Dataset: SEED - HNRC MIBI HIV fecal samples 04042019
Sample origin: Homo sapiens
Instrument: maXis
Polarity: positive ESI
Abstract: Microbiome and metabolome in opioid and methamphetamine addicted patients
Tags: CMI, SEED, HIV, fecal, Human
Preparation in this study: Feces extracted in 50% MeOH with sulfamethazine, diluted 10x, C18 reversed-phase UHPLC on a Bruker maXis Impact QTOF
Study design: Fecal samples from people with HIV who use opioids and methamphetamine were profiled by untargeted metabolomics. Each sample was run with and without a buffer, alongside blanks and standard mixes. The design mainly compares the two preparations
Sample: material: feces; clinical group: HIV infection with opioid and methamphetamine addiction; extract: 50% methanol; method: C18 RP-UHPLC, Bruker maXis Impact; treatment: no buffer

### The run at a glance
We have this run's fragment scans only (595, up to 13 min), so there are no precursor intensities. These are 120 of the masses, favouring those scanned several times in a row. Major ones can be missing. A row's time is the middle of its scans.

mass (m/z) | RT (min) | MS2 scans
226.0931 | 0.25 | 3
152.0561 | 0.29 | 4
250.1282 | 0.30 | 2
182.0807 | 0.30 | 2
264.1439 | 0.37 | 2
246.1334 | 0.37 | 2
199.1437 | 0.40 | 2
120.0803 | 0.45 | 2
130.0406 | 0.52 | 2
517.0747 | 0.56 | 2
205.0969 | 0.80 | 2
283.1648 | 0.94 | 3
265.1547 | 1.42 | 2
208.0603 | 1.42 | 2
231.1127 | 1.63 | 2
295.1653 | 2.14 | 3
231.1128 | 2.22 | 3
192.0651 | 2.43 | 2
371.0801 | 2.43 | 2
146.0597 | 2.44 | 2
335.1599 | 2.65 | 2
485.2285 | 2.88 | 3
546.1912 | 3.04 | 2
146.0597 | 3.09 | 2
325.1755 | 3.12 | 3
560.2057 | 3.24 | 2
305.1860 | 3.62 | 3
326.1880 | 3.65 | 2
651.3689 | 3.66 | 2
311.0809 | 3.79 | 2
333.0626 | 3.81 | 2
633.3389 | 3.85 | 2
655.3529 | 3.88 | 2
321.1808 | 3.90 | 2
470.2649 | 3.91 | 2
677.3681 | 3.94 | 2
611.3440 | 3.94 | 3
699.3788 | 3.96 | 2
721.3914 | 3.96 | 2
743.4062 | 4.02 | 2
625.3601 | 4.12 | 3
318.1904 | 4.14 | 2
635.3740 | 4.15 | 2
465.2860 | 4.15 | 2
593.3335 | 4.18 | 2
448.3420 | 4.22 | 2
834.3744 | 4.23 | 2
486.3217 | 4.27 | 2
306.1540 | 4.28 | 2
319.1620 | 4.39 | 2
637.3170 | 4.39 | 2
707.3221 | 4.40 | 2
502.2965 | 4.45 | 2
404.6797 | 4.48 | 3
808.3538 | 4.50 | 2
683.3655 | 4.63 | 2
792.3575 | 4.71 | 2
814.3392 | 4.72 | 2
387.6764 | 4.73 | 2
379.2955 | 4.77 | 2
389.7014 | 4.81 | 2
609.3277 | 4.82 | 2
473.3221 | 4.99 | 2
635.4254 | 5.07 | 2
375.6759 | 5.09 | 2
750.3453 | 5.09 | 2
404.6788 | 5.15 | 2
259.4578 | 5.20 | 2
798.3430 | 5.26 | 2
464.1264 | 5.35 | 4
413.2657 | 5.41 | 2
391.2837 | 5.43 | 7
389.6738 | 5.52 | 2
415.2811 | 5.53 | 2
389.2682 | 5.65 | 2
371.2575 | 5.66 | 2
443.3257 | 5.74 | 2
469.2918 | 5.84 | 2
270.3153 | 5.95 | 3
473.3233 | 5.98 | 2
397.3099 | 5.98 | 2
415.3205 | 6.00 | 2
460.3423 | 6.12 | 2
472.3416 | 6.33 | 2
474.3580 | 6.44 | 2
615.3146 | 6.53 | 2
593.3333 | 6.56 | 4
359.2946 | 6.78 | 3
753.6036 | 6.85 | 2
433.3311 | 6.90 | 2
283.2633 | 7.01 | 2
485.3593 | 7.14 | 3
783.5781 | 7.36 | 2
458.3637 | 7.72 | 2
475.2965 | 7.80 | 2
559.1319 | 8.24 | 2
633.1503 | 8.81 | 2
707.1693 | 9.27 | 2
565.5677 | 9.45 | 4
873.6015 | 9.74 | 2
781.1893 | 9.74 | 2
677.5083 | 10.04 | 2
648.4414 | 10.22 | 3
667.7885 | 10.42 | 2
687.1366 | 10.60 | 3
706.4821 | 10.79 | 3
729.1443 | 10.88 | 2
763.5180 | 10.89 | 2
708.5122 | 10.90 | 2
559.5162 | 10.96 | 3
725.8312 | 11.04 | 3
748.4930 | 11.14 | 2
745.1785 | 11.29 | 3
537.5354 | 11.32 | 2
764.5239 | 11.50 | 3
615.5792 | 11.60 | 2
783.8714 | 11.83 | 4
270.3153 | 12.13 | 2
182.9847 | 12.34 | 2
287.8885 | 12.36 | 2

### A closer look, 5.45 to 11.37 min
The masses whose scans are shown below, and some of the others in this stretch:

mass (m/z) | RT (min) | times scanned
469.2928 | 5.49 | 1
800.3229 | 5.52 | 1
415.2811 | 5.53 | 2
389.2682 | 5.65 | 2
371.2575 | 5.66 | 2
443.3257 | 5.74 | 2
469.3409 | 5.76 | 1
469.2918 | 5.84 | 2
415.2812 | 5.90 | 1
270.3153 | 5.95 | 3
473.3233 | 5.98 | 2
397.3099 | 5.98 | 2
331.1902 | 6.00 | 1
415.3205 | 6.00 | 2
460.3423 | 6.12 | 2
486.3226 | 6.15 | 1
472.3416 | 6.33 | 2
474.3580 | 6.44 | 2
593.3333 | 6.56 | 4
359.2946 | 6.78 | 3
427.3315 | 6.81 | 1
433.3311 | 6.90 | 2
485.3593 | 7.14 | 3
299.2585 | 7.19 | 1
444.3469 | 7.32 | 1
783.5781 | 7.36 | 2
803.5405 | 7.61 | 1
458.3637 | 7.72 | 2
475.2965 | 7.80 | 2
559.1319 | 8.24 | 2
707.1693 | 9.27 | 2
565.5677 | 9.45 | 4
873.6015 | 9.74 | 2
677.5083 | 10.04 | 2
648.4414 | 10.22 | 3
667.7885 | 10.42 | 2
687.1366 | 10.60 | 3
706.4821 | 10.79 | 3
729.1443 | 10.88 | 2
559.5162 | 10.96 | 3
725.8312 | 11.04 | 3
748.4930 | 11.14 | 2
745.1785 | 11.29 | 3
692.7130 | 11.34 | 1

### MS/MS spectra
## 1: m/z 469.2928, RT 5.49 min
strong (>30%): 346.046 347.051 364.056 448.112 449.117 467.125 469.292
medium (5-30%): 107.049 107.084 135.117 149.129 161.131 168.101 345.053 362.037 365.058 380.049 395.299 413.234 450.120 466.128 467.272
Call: Ion formula probably C27H42NaO5+. Another ion of the same compound would help confirm this. Some main peaks are unassigned, so the spectrum may be mixed.

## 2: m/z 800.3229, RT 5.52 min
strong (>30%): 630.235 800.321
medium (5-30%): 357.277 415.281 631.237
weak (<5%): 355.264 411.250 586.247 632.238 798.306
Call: Ion formula probably C39H51N7NaO6S2+. (p = 0.77) Likely class: Carboxylic acids and derivatives.

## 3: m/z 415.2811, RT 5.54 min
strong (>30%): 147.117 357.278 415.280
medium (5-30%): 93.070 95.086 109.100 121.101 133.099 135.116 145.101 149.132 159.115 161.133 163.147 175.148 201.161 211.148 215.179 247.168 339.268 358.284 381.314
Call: Ion formula C24H40NaO4+; adduct and structure open. (p = 1.00). Likely class: Steroids and steroid derivatives. May be an in-source fragment.
Annotated peaks:
- 93.070 C7H9+
- 95.086 C7H11+
- 109.100 C8H13+
- 121.101 C9H13+
- 135.116 C10H15+
- 145.101 C11H13+
- 147.117 C11H15+
- 149.132 C11H17+
- 161.133 C12H17+
- 163.147 C12H19+
- 175.148 C13H19+
- 211.148 C16H19+
- 215.179 C16H23+
- 247.168 C16H23O2+
- 339.268 C24H35O+
- 357.278 C24H37O2+
- 415.280 C24H40NaO4+ precursor

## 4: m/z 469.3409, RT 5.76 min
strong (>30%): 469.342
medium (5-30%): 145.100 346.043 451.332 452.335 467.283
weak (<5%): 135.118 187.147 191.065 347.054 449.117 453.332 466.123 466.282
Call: Ion formula probably C29H45N2O3+.

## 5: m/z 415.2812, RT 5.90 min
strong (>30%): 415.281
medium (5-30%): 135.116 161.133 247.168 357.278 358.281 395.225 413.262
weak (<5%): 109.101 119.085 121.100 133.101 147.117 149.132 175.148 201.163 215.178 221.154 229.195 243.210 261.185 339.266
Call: Ion formula C24H40NaO4+; adduct and structure open. (p = 1.00). Likely class: Steroids and steroid derivatives.
Annotated peaks:
- 109.101 C8H13+
- 119.085 C9H11+
- 121.100 C9H13+
- 133.101 C10H13+
- 135.116 C10H15+
- 147.117 C11H15+
- 149.132 C11H17+
- 161.133 C12H17+
- 175.148 C13H19+
- 201.163 C15H21+
- 215.178 C16H23+
- 221.154 C14H21O2+
- 229.195 C17H25+
- 243.210 C18H27+
- 247.168 C16H23O2+
- 261.185 C17H25O2+
- 357.278 C24H37O2+
- 415.281 C24H40NaO4+ precursor

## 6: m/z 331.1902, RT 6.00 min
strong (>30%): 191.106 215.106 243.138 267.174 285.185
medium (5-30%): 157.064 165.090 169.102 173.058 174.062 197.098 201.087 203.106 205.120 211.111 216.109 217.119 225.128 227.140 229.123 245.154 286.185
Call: [M+H]+ of carnosol (C20H26O4); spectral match. CC(C)c1cc2c(c(O)c1O)C13CCCC(C)(C)C1CC2OC3=O. Compound class: Prenol lipids.
Annotated peaks:
- 165.090 C10H13O2+
- 173.058 C11H9O2+
- 191.106 C12H15O2+
- 203.106 C13H15O2+
- 211.111 C15H15O+
- 215.106 C14H15O2+
- 243.138 C16H19O2+
- 267.174 C19H23O+
- 285.185 C19H25O2+

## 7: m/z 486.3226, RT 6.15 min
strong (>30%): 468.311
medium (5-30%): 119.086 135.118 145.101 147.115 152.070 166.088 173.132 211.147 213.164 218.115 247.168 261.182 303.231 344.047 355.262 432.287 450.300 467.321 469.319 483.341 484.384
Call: Neutral losses: H2O to 468.311, 2 H2O to 450.300. By mass alone: 173.132 C13H17+, 152.070 C8H10NO2+, 145.101 C11H13+, 119.086 C9H11+. Formula: undetermined. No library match.

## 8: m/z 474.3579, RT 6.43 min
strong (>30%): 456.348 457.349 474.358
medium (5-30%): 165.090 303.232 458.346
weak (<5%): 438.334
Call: Ion formula C29H48NO4+; adduct and structure open. (p = 0.97).
Annotated peaks:
- 165.090 C10H13O2+
- 303.232 C20H31O2+
- 438.334 C29H44NO2+
- 456.348 C29H46NO3+
- 474.358 C29H48NO4+ precursor

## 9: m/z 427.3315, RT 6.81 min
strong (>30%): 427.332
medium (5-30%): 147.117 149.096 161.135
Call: Ion formula probably C27H43N2O2+. (p = 0.72).
Annotated peaks:
- 147.117 C11H15+
- 149.096 C10H13O+
- 427.332 C27H43N2O2+ precursor
Possible structures (probability):
- CC(C)C(C)(c1cc(CN)c(O)cc1C(C)(C)C)c1cc(CN)c(O)cc1C(C)(C)C as [M+H]+ 0.07
- Cc1ccc(C2(CCNCc3ccc(OC(C)C)cc3)CCOC(C(C)C)C2)cc1 as [M+NH4]+ 0.04
- none of these 0.89

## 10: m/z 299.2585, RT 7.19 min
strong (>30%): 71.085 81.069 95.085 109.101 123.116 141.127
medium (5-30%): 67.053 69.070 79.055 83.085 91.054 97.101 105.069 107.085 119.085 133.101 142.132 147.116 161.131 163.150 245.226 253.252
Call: Ion formula C18H35O3+; adduct and structure open. (p = 1.00). Likely class: Fatty Acyls.
Annotated peaks:
- 67.053 C5H7+
- 69.070 C5H9+
- 71.085 C5H11+
- 81.069 C6H9+
- 83.085 C6H11+
- 91.054 C7H7+
- 95.085 C7H11+
- 97.101 C7H13+
- 105.069 C8H9+
- 107.085 C8H11+
- 109.101 C8H13+
- 119.085 C9H11+
- 123.116 C9H15+
- 133.101 C10H13+
- 141.127 C9H17O+
- 147.116 C11H15+
- 161.131 C12H17+
- 245.226 C18H29+
- 253.252 C17H33O+

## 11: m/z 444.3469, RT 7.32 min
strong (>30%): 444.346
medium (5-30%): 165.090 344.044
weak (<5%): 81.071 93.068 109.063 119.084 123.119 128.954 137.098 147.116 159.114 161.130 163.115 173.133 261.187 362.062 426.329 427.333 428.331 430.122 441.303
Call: Ion formula probably C28H46NO3+.

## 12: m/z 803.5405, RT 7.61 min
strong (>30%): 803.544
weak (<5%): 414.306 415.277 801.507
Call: Ion formula C48H76NaO8+; adduct and structure open. Another ion of the same compound would help confirm this.

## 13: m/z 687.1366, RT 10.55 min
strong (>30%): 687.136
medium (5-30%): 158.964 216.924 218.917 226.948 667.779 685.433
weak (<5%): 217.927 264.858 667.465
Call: Reads as inorganic or metal-containing ion. A better scan would help confirm this. (p = 0.78)

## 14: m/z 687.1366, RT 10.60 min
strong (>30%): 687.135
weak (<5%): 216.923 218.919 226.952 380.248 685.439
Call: Reads as inorganic or metal-containing ion. A better scan would help confirm this. (p = 0.78)

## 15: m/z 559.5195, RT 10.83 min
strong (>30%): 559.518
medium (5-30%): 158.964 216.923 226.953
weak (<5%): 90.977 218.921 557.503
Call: Reads as inorganic or metal-containing ion. (p = 0.80)

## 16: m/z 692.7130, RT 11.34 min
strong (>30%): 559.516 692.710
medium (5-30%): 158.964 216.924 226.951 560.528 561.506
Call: Reads as inorganic or metal-containing ion. (p = 0.65)

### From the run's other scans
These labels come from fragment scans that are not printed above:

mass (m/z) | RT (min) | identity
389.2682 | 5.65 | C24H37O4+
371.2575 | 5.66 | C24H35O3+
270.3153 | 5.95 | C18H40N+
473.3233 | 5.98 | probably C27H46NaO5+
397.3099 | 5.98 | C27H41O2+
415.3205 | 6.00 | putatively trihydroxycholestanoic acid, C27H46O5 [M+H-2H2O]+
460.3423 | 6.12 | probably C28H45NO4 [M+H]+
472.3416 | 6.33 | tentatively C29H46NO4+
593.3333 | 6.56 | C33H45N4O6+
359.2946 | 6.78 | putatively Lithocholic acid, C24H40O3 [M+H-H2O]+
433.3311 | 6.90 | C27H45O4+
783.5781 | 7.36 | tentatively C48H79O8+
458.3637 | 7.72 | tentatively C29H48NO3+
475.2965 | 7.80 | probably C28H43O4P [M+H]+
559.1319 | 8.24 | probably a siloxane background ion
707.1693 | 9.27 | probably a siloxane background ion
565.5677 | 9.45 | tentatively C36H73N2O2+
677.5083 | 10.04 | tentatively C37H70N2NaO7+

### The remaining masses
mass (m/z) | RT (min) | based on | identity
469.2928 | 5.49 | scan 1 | tentatively C27H42NaO5+ (the spectrum may be mixed)
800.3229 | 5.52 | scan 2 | tentatively C39H51N7NaO6S2+
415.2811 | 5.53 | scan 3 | C24H40NaO4+
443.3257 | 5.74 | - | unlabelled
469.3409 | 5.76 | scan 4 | tentatively C29H45N2O3+
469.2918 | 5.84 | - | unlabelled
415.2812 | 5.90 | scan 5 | C24H40NaO4+
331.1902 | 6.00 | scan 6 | putatively carnosol, C20H26O4 [M+H]+
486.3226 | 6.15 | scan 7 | unlabelled
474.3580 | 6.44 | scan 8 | C29H48NO4+
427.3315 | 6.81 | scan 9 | tentatively C27H43N2O2+
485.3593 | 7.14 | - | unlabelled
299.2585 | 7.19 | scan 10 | C18H35O3+
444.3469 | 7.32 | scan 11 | tentatively C28H46NO3+
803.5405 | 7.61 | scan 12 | probably C48H76NaO8+
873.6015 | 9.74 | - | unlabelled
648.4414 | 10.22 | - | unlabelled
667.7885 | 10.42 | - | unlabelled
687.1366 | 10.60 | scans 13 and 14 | probably an inorganic or metal-containing ion
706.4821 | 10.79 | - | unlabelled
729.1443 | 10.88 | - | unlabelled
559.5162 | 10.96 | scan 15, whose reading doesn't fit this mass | unlabelled
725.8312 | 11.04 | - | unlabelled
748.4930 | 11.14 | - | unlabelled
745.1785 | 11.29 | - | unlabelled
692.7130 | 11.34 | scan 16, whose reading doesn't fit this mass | unlabelled